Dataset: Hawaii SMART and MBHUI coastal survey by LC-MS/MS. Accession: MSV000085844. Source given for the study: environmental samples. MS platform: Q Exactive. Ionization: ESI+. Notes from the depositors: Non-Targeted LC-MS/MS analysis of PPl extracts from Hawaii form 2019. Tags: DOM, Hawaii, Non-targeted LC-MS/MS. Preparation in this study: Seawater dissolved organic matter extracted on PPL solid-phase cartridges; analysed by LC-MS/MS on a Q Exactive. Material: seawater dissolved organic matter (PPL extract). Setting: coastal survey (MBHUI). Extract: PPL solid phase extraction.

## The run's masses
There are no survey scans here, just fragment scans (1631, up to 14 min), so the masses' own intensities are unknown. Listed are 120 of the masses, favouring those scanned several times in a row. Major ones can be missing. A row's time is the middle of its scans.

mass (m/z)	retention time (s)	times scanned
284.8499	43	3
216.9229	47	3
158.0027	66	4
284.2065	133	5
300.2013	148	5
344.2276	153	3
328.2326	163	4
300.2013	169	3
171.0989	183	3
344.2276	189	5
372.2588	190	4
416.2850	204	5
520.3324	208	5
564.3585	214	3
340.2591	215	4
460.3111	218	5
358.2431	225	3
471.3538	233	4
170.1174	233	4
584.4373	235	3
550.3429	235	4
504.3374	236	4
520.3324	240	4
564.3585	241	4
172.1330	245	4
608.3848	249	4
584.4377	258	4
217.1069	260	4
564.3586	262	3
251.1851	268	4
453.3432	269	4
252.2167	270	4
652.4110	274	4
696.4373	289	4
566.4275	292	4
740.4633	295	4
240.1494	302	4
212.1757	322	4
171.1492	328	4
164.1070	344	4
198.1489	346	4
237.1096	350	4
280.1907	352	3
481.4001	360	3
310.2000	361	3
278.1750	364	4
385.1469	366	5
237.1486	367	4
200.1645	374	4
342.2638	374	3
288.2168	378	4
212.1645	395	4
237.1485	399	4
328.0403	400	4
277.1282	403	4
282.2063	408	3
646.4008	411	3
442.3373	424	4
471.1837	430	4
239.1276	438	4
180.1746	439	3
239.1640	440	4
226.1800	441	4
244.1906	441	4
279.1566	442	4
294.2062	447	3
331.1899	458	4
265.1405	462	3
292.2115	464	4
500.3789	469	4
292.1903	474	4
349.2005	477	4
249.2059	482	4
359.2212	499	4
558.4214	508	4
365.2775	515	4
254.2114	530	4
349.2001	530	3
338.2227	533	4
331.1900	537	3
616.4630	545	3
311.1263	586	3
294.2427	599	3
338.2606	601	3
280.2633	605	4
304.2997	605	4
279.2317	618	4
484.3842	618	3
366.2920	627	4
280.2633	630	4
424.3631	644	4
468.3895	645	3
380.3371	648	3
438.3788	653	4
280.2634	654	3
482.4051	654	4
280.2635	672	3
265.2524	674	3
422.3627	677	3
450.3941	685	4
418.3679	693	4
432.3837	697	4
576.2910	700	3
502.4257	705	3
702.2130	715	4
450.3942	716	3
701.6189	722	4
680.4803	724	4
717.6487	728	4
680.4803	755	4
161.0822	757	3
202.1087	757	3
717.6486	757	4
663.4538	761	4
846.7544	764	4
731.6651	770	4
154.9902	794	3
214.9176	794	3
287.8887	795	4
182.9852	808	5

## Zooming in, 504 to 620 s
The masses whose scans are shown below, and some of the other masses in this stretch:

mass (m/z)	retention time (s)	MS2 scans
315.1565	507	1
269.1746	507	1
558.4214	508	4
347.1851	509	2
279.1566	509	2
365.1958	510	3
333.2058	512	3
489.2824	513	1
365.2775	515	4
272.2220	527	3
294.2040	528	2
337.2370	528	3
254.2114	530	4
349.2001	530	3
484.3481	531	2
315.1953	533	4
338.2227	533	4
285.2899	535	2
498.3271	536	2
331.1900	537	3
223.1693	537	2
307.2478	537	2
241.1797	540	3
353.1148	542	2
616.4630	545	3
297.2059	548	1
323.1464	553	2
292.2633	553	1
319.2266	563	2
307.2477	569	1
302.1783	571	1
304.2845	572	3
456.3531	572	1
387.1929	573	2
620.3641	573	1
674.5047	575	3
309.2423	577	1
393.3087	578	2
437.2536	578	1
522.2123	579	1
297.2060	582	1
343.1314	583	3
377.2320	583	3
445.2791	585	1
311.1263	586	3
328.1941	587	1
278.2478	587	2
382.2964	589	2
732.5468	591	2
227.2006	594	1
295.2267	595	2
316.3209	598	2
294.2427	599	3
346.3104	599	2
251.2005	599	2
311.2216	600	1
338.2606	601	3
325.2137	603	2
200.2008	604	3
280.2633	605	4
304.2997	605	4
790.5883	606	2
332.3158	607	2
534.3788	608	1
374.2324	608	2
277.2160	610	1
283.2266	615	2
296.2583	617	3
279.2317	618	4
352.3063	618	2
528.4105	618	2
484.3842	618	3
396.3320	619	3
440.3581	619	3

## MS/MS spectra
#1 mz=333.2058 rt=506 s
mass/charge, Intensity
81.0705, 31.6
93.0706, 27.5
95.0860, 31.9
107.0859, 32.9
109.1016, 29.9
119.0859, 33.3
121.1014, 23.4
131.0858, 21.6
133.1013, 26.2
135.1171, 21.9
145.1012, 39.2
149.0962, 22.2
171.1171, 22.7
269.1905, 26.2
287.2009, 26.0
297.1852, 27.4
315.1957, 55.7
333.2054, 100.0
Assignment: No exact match. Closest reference: artemisinin, CC1CCC2C(C)C(=O)OC3OC4(C)CCC1C32OO4 ([M+H-H2O]+ 265.1434), shifted by +68.0626 (+C5H8). 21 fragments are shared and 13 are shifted. Ion formula C20H29O4+. Treat the relationship as a lead only.
Annotated peaks: 333.2054 C20H29O4+ precursor; 315.1957 C20H27O3+ (H2O lost); 297.1852 C20H25O2+ (2 H2O lost); 287.2009 C19H27O2+ (CH2O2 lost); 269.1905 C19H25O+ (CH2O2 + H2O lost); 149.0962 C10H13O+; 145.1012 C11H13+; 135.1171 C10H15+; 133.1013 C10H13+; 131.0858 C10H11+; 119.0859 C9H11+; 107.0859 C8H11+; 95.0860 C7H11+; 93.0706 C7H9+; 81.0705 C6H9+

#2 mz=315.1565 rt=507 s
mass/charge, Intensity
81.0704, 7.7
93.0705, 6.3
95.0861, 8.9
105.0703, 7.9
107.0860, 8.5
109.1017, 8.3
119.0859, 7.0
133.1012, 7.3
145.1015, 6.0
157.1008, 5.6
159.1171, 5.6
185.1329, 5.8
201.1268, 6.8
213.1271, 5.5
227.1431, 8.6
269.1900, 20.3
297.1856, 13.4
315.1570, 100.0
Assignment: Best ion formula, uncertain: C17H24NaO4+. The call may need more than this one scan.
Annotated peaks: 315.1570 C17H24NaO4+ precursor; 227.1431 C16H19O+; 213.1271 C15H17O+; 185.1329 C14H17+; 159.1171 C12H15+; 157.1008 C12H13+; 145.1015 C11H13+; 133.1012 C10H13+; 119.0859 C9H11+; 109.1017 C8H13+; 107.0860 C8H11+; 105.0703 C8H9+; 95.0861 C7H11+; 93.0705 C7H9+; 81.0704 C6H9+

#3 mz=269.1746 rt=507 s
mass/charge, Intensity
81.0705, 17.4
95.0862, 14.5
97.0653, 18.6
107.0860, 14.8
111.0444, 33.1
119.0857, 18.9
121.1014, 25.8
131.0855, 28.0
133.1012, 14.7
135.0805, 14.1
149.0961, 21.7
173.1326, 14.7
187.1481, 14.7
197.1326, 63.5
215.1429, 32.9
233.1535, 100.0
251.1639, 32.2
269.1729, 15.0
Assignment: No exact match. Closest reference: FA 18:2;O3 ([M+H-H2O]+ 311.2217), shifted by -42.0470 (-C3H6). 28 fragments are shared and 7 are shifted. That gives C15H25O4+. The link is tentative.
Annotated peaks: 269.1729 C15H25O4+ precursor; 233.1535 C15H21O2+ (2 H2O lost); 215.1429 C15H19O+ (3 H2O lost); 197.1326 C15H17+; 187.1481 C14H19+; 173.1326 C13H17+; 149.0961 C10H13O+; 135.0805 C9H11O+; 133.1012 C10H13+; 131.0855 C10H11+; 119.0857 C9H11+; 107.0860 C8H11+; 97.0653 C6H9O+; 95.0862 C7H11+; 81.0705 C6H9+

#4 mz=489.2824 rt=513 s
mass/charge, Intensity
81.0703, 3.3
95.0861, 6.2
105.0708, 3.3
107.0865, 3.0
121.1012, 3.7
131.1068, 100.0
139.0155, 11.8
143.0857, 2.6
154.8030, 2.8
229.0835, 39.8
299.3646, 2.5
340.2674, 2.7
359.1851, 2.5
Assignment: Composition C21H46O10P+; not identified further. Class: Organic phosphoric acids and derivatives.
Annotated peaks: 229.0835 C7H18O6P+; 139.0155 C3H8O4P+; 131.1068 C7H15O2+; 95.0861 C7H11+

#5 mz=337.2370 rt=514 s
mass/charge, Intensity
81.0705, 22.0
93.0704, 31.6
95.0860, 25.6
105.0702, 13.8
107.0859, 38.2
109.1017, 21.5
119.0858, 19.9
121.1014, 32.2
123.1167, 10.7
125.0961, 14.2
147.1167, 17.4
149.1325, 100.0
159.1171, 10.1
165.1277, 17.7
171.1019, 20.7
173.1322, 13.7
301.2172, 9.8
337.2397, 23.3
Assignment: Composition C20H33O4+; not identified further.
Annotated peaks: 337.2397 C20H33O4+ precursor; 301.2172 C20H29O2+ (2 H2O lost); 173.1322 C13H17+; 171.1019 C9H15O3+; 165.1277 C11H17O+; 159.1171 C12H15+; 149.1325 C11H17+; 147.1167 C11H15+; 125.0961 C8H13O+; 123.1167 C9H15+; 119.0858 C9H11+; 109.1017 C8H13+; 107.0859 C8H11+; 105.0702 C8H9+; 95.0860 C7H11+; 93.0704 C7H9+; 81.0705 C6H9+

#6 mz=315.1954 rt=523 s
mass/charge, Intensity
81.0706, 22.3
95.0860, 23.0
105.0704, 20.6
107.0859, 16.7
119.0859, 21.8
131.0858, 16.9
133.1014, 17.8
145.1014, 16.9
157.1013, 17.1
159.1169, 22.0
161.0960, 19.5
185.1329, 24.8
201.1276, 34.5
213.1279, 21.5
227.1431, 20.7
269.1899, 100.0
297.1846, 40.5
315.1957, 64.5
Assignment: Composition C20H27O3+; not identified further.
Annotated peaks: 315.1957 C20H27O3+ precursor; 269.1899 C19H25O+ (CH2O2 lost); 227.1431 C16H19O+ (C4H8O2 lost); 213.1279 C15H17O+; 201.1276 C14H17O+; 185.1329 C14H17+; 161.0960 C11H13O+; 159.1169 C12H15+; 157.1013 C12H13+; 145.1014 C11H13+; 133.1014 C10H13+; 131.0858 C10H11+; 119.0859 C9H11+; 107.0859 C8H11+; 105.0704 C8H9+; 95.0860 C7H11+; 81.0706 C6H9+

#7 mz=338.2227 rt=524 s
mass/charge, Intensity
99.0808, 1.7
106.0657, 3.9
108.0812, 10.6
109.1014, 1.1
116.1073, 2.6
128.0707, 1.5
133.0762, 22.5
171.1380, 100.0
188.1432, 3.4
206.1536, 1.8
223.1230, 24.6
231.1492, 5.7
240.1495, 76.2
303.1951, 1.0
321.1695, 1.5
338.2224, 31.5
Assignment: Likely formula C21H27N3O ([M+H]+, ion C21H28N3O+).
Annotated peaks: 338.2224 C21H28N3O+ precursor; 240.1495 C15H18N3+ (C6H10O lost); 231.1492 C14H19N2O+; 223.1230 C15H15N2+; 133.0762 C8H9N2+; 108.0812 C7H10N+
Structure candidates for C21H27N3O [M+H]+, most likely first: CCCCCC(=O)NC(=Nc1ccc(C)cc1)Nc1ccc(C)cc1 (in silico) (15%); not listed (85%)

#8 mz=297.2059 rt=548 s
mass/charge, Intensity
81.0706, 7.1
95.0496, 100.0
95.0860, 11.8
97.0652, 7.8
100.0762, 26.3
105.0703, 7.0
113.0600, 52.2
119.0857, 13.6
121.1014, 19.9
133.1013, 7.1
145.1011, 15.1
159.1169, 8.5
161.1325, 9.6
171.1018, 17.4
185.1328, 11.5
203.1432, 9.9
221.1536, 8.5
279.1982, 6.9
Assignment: Composition C17H29O4+; not identified further.
Annotated peaks: 221.1536 C14H21O2+ (C3H8O2 lost); 203.1432 C14H19O+; 185.1328 C14H17+; 171.1018 C9H15O3+; 161.1325 C12H17+; 159.1169 C12H15+; 145.1011 C11H13+; 133.1013 C10H13+; 119.0857 C9H11+; 113.0600 C6H9O2+; 105.0703 C8H9+; 97.0652 C6H9O+; 95.0860 C7H11+; 95.0496 C6H7O+; 81.0706 C6H9+

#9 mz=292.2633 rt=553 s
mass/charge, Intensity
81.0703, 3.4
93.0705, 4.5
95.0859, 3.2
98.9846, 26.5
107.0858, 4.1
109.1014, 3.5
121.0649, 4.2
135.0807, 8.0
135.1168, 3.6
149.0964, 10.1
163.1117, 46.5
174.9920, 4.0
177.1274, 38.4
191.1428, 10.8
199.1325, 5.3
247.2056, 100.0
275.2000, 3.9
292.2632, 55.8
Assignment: Composition C19H34NO+; not identified further. Class: Benzene and substituted derivatives.
Annotated peaks: 292.2632 C19H34NO+ precursor; 247.2056 C17H27O+ (C2H7N lost); 191.1428 C13H19O+; 177.1274 C12H17O+; 163.1117 C11H15O+; 149.0964 C10H13O+; 135.0807 C9H11O+; 121.0649 C8H9O+; 107.0858 C8H11+; 93.0705 C7H9+

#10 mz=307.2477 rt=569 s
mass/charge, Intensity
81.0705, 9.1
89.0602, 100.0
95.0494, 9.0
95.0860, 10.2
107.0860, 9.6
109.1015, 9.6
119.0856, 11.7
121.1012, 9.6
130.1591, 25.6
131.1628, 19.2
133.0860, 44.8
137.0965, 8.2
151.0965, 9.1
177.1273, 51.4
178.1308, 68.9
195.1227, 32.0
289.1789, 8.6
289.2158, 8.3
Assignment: Likely formula C16H34O5 ([M+H]+, ion C16H35O5+).
Annotated peaks: 195.1227 C8H19O5+; 151.0965 C6H15O4+; 137.0965 C9H13O+; 133.0860 C6H13O3+; 119.0856 C9H11+; 109.1015 C8H13+; 107.0860 C8H11+; 95.0860 C7H11+; 95.0494 C6H7O+; 89.0602 C4H9O2+; 81.0705 C6H9+
Structure candidates for C16H34O5 [M+H]+, most likely first: CCCCCCCCOCCOCCOCCOCCO (42%); not listed (58%)

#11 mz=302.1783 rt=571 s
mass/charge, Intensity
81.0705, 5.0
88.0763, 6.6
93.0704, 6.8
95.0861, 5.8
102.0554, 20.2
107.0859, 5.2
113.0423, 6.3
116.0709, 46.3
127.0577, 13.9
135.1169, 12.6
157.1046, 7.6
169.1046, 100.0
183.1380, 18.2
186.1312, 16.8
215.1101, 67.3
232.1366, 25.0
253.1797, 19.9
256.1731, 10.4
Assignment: Likely formula C15H27NO3S ([M+H]+, ion C15H28NO3S+). Class: Carboxylic acids and derivatives.
Annotated peaks: 256.1731 C14H26NOS+ (CH2O2 lost); 253.1797 C15H25O3+ (H3NS lost); 232.1366 C11H22NO2S+ (C4H6O lost); 215.1101 C11H19O2S+ (C4H9NO lost); 186.1312 C10H20NS+; 183.1380 C11H19O2+; 169.1046 C10H17S+; 157.1046 C9H17S+; 135.1169 C10H15+; 127.0577 C7H11S+; 116.0709 C5H10NO2+; 113.0423 C6H9S+; 107.0859 C8H11+; 102.0554 C4H8NO2+; 95.0861 C7H11+; 93.0704 C7H9+; 88.0763 C4H10NO+; 81.0705 C6H9+

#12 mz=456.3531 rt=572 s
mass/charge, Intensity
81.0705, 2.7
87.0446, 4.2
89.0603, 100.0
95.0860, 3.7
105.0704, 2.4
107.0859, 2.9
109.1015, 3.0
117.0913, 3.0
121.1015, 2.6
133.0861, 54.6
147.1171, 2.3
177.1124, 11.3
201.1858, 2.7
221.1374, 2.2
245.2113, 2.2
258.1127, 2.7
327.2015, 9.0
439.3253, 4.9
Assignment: Likely formula C22H46O8 ([M+NH4]+, ion C22H50NO8+). Class: Organooxygen compounds.
Annotated peaks: 327.2015 C14H31O8+; 177.1124 C8H17O4+; 133.0861 C6H13O3+; 89.0603 C4H9O2+; 87.0446 C4H7O2+
Structure candidates for C22H46O8 [M+NH4]+, most likely first: CCCCCCCCOCCOCCOCCOCCOCCOCCOCCO (50%); CCCCC(CC)COCCOCCOCCOCCOCCOCCOCCO (7%); not listed (43%)

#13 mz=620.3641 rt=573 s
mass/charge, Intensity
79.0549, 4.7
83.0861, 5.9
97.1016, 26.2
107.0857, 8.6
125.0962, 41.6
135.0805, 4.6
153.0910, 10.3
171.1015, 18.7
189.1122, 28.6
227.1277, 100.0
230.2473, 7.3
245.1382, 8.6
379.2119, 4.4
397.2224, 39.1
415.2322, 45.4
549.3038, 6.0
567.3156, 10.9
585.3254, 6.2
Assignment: Best ion formula, uncertain: C30H54NO12+.
Annotated peaks: 397.2224 C21H33O7+; 245.1382 C12H21O5+; 227.1277 C12H19O4+; 189.1122 C9H17O4+; 171.1015 C9H15O3+; 153.0910 C9H13O2+; 135.0805 C9H11O+; 125.0962 C8H13O+; 107.0857 C8H11+; 97.1016 C7H13+; 83.0861 C6H11+; 79.0549 C6H7+

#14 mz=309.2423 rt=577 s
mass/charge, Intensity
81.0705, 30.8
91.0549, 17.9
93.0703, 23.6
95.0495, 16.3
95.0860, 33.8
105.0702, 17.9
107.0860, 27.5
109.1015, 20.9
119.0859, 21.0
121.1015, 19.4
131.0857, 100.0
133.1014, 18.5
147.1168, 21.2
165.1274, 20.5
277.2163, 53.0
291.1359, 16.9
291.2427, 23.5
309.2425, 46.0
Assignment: Composition C19H33O3+; not identified further.
Annotated peaks: 309.2425 C19H33O3+ precursor; 277.2163 C18H29O2+ (CH4O lost); 165.1274 C11H17O+; 147.1168 C11H15+; 133.1014 C10H13+; 131.0857 C10H11+; 119.0859 C9H11+; 109.1015 C8H13+; 107.0860 C8H11+; 105.0702 C8H9+; 95.0860 C7H11+; 95.0495 C6H7O+; 93.0703 C7H9+; 91.0549 C7H7+; 81.0705 C6H9+

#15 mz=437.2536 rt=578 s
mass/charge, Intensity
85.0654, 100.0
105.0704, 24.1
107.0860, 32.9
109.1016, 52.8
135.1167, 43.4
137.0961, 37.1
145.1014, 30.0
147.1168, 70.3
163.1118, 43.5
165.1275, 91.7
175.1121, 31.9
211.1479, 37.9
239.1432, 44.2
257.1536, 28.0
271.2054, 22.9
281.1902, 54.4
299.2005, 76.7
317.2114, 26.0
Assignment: Likely formula C24H36O7 ([M+H]+, ion C24H37O7+). Class: Prenol lipids.
Annotated peaks: 317.2114 C20H29O3+; 299.2005 C20H27O2+; 257.1536 C17H21O2+; 239.1432 C17H19O+; 211.1479 C16H19+; 175.1121 C12H15O+; 165.1275 C11H17O+; 163.1118 C11H15O+; 147.1168 C11H15+; 145.1014 C11H13+; 137.0961 C9H13O+; 135.1167 C10H15+; 109.1016 C8H13+; 107.0860 C8H11+; 105.0704 C8H9+; 85.0654 C5H9O+

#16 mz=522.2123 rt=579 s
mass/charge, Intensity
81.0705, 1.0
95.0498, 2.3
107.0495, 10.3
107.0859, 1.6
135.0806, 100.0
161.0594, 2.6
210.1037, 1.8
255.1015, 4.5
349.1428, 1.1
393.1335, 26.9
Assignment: Best ion formula, uncertain: C29H32NO8+.
Annotated peaks: 393.1335 C23H21O6+; 255.1015 C16H15O3+; 135.0806 C9H11O+; 107.0495 C7H7O+

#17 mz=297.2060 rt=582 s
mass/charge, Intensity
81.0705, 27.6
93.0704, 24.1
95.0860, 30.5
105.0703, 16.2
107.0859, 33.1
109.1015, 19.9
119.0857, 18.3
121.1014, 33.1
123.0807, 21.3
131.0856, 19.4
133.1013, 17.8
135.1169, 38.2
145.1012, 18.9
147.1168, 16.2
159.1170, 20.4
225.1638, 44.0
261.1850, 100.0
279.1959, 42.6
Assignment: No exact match. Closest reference: FA 18:2;O3 ([M+H-H2O]+ 311.2217), shifted by -14.0157 (-CH2). (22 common, 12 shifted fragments) Ion formula C17H29O4+. The scaffold is a hypothesis.
Annotated peaks: 279.1959 C17H27O3+ (H2O lost); 261.1850 C17H25O2+ (2 H2O lost); 225.1638 C17H21+; 159.1170 C12H15+; 147.1168 C11H15+; 145.1012 C11H13+; 135.1169 C10H15+; 133.1013 C10H13+; 131.0856 C10H11+; 123.0807 C8H11O+; 119.0857 C9H11+; 109.1015 C8H13+; 107.0859 C8H11+; 105.0703 C8H9+; 95.0860 C7H11+; 93.0704 C7H9+; 81.0705 C6H9+

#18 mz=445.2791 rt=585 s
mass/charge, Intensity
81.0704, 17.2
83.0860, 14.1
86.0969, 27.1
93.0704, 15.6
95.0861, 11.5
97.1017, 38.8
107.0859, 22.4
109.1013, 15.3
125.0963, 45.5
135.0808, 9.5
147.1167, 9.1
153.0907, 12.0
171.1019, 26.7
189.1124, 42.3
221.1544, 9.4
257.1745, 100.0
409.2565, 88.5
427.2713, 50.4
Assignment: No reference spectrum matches. No confident formula. By mass alone: 171.1019 C9H15O3+, 135.0808 C9H11O+, 125.0963 C8H13O+, 109.1013 C8H13+, 107.0859 C8H11+, 97.1017 C7H13+, 95.0861 C7H11+, 93.0704 C7H9+, 86.0969 C5H12N+, 83.0860 C6H11+, 81.0704 C6H9+. Often a marker: 86.0969 (leucine or isoleucine immonium); isomers are possible.

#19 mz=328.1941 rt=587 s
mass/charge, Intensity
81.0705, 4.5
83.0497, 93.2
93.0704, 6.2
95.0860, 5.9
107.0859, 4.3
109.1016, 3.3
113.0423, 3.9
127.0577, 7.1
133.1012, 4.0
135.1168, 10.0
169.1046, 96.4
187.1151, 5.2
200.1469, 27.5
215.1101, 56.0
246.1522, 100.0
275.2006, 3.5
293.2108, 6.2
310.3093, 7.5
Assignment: Composition C17H30NO3S+; not identified further.
Annotated peaks: 246.1522 C12H24NO2S+ (C5H6O lost); 215.1101 C11H19O2S+; 200.1469 C11H22NS+; 187.1151 C10H19OS+; 169.1046 C10H17S+; 135.1168 C10H15+; 133.1012 C10H13+; 127.0577 C7H11S+; 107.0859 C8H11+; 95.0860 C7H11+; 93.0704 C7H9+; 83.0497 C5H7O+; 81.0705 C6H9+

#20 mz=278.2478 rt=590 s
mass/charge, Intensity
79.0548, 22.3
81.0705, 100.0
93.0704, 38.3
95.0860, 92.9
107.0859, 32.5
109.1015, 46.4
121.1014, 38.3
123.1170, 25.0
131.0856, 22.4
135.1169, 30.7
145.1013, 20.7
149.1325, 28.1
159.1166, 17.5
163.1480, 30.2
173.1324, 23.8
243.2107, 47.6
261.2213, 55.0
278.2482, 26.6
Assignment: Composition C18H32NO+; not identified further.
Annotated peaks: 278.2482 C18H32NO+ precursor; 261.2213 C18H29O+ (NH3 lost); 243.2107 C18H27+ (H2O + NH3 lost); 163.1480 C12H19+; 149.1325 C11H17+; 145.1013 C11H13+; 135.1169 C10H15+; 131.0856 C10H11+; 123.1170 C9H15+; 109.1015 C8H13+; 107.0859 C8H11+; 95.0860 C7H11+; 93.0704 C7H9+; 81.0705 C6H9+; 79.0548 C6H7+

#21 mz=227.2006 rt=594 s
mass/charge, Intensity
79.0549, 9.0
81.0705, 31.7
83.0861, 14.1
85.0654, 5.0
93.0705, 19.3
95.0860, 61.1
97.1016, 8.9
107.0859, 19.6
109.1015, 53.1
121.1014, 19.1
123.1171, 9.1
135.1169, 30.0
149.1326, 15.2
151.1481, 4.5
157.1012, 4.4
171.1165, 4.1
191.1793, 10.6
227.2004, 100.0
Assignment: Likely formula C14H26O2 ([M+H]+, ion C14H27O2+).
Annotated peaks: 227.2004 C14H27O2+ precursor; 191.1793 C14H23+ (2 H2O lost); 151.1481 C11H19+ (C3H8O2 lost); 149.1326 C11H17+; 123.1171 C9H15+; 109.1015 C8H13+; 107.0859 C8H11+; 97.1016 C7H13+; 95.0860 C7H11+; 93.0705 C7H9+; 85.0654 C5H9O+; 83.0861 C6H11+; 81.0705 C6H9+; 79.0549 C6H7+

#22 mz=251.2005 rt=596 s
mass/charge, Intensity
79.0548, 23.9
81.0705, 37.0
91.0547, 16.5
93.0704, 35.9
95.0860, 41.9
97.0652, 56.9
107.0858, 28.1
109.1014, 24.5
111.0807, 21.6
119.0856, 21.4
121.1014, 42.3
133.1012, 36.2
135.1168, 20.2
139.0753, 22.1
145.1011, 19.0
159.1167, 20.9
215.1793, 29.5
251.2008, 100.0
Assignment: Composition C16H27O2+; not identified further.
Annotated peaks: 251.2008 C16H27O2+ precursor; 215.1793 C16H23+ (2 H2O lost); 139.0753 C8H11O2+; 135.1168 C10H15+; 133.1012 C10H13+; 119.0856 C9H11+; 111.0807 C7H11O+; 109.1014 C8H13+; 107.0858 C8H11+; 97.0652 C6H9O+; 95.0860 C7H11+; 93.0704 C7H9+; 91.0547 C7H7+; 81.0705 C6H9+; 79.0548 C6H7+

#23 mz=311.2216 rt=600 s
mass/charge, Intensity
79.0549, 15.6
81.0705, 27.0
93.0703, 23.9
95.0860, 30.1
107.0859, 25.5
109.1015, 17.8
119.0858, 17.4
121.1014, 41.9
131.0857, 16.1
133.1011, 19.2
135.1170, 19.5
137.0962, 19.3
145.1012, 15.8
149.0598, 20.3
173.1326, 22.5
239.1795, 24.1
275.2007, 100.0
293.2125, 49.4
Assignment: Composition C18H31O4+; not identified further. Class: Fatty Acyls.
Annotated peaks: 293.2125 C18H29O3+ (H2O lost); 275.2007 C18H27O2+ (2 H2O lost); 239.1795 C18H23+; 149.0598 C9H9O2+; 145.1012 C11H13+; 137.0962 C9H13O+; 135.1170 C10H15+; 133.1011 C10H13+; 131.0857 C10H11+; 119.0858 C9H11+; 109.1015 C8H13+; 107.0859 C8H11+; 95.0860 C7H11+; 93.0703 C7H9+; 81.0705 C6H9+; 79.0549 C6H7+

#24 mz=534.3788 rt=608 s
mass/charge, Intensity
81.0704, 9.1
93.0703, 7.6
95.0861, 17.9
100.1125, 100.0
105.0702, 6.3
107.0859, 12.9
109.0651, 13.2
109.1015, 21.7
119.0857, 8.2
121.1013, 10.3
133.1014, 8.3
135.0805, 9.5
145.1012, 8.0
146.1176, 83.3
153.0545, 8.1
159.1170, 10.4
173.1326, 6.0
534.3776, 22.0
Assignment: Composition C31H52NO6+; not identified further.
Annotated peaks: 534.3776 C31H52NO6+ precursor; 173.1326 C13H17+; 159.1170 C12H15+; 153.0545 C8H9O3+; 146.1176 C7H16NO2+; 145.1012 C11H13+; 135.0805 C9H11O+; 133.1014 C10H13+; 119.0857 C9H11+; 109.1015 C8H13+; 109.0651 C7H9O+; 107.0859 C8H11+; 105.0702 C8H9+; 100.1125 C6H14N+; 95.0861 C7H11+; 93.0703 C7H9+; 81.0704 C6H9+

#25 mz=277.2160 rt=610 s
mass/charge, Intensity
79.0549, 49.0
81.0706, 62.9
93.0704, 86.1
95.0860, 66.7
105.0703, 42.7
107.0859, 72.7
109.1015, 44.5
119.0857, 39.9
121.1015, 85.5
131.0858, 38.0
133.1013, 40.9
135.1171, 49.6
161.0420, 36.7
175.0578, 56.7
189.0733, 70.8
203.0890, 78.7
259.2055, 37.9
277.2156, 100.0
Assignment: Composition C18H29O2+; not identified further. May be an in-source fragment.
Annotated peaks: 277.2156 C18H29O2+ precursor; 259.2055 C18H27O+ (H2O lost); 135.1171 C10H15+; 133.1013 C10H13+; 131.0858 C10H11+; 119.0857 C9H11+; 109.1015 C8H13+; 107.0859 C8H11+; 105.0703 C8H9+; 95.0860 C7H11+; 93.0704 C7H9+; 81.0706 C6H9+; 79.0549 C6H7+

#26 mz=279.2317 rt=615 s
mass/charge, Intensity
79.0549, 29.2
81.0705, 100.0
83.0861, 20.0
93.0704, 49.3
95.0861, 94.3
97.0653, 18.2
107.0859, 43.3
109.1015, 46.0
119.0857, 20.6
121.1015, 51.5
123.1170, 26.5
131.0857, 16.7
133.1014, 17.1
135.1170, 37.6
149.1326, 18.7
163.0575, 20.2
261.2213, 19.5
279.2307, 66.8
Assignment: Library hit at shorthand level: FA 18:3 | C18H30O2 | [M+H]+.
Annotated peaks: 279.2307 C18H31O2+ precursor; 261.2213 C18H29O+ (H2O lost); 149.1326 C11H17+; 135.1170 C10H15+; 133.1014 C10H13+; 131.0857 C10H11+; 123.1170 C9H15+; 119.0857 C9H11+; 109.1015 C8H13+; 107.0859 C8H11+; 97.0653 C6H9O+; 95.0861 C7H11+; 93.0704 C7H9+; 83.0861 C6H11+; 81.0705 C6H9+; 79.0549 C6H7+

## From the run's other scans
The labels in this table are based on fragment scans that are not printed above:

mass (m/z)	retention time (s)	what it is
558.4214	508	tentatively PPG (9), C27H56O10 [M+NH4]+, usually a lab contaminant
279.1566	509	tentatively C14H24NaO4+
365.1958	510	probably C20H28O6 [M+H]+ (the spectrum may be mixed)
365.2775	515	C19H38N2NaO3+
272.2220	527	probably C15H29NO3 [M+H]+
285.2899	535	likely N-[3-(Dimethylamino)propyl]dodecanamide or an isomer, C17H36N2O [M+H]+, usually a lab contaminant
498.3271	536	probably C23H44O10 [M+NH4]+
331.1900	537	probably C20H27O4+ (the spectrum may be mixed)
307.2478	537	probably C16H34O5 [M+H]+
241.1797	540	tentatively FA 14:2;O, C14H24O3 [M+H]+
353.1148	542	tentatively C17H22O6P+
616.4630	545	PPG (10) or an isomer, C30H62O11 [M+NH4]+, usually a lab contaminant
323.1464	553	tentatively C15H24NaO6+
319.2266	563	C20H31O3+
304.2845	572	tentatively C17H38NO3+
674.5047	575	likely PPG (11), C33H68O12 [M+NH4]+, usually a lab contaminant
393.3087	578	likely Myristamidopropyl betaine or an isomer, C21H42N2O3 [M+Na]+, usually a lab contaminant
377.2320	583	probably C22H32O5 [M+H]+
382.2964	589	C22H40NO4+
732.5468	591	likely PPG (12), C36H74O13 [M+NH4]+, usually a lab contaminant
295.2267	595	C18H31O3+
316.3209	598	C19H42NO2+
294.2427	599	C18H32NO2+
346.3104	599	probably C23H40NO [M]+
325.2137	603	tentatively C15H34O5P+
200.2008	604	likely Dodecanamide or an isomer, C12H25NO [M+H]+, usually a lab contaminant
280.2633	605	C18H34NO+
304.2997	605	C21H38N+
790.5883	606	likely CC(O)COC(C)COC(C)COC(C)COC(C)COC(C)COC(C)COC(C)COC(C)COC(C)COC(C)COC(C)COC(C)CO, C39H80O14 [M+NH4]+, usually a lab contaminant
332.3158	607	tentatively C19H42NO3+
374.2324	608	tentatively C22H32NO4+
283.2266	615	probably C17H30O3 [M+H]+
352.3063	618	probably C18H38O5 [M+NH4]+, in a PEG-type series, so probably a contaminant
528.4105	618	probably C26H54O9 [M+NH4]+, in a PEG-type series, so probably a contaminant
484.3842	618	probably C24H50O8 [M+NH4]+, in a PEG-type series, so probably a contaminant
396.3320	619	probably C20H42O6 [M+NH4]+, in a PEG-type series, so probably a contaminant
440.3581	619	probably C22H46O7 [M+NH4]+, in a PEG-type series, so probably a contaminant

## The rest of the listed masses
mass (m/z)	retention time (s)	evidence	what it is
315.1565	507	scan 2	tentatively C17H24NaO4+
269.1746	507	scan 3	C15H25O4+
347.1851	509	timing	probably [M+H-H2O]+ of the molecule that gives 365.1958 (C20H28O6)
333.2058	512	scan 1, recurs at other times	C20H29O4+ (perhaps background, or a peak's tail)
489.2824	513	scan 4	C21H46O10P+
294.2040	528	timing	probably [M+Na]+ of the molecule that gives 272.2220 (C15H29NO3)
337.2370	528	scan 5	C20H33O4+
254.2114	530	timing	probably [M+H-H2O]+ of the molecule that gives 272.2220 (C15H29NO3)
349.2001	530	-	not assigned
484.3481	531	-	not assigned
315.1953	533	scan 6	C20H27O3+
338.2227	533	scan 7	probably C21H27N3O [M+H]+
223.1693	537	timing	probably [M+H-H2O]+ of the molecule that gives 241.1797 (tentatively FA 14:2;O)
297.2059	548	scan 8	C17H29O4+
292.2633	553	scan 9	C19H34NO+
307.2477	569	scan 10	probably C16H34O5 [M+H]+
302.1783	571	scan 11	probably C15H27NO3S [M+H]+
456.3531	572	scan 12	probably C22H46O8 [M+NH4]+
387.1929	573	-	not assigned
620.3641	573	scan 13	tentatively C30H54NO12+
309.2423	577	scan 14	C19H33O3+
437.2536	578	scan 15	probably C24H36O7 [M+H]+
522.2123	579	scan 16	tentatively C29H32NO8+
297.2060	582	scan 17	C17H29O4+
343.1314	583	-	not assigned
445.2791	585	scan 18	not assigned
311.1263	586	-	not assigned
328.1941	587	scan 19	C17H30NO3S+
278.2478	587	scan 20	C18H32NO+
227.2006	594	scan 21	probably C14H26O2 [M+H]+
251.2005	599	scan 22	C16H27O2+
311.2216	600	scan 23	C18H31O4+
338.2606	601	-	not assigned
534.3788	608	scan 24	C31H52NO6+
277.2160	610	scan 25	C18H29O2+
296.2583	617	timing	probably [M+NH4]+ of the molecule that gives 279.2317 (putatively FA 18:3)
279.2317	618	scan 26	putatively FA 18:3, C18H30O2 [M+H]+

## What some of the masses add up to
- At 510 s, 2 masses probably come from one molecule, C20H28O6: 365.1958 [M+H]+ and 347.1851 [M+H-H2O]+.
- At 527 s, 3 masses probably come from one molecule, C15H29NO3: 272.2220 [M+H]+, 294.2040 [M+Na]+ and 254.2114 [M+H-H2O]+.
- At 540 s, 2 masses probably come from one molecule, tentatively FA 14:2;O (C14H24O3): 241.1797 [M+H]+ and 223.1693 [M+H-H2O]+.
- At 618 s, 2 masses probably come from one molecule, putatively FA 18:3 (C18H30O2): 279.2317 [M+H]+ and 296.2583 [M+NH4]+.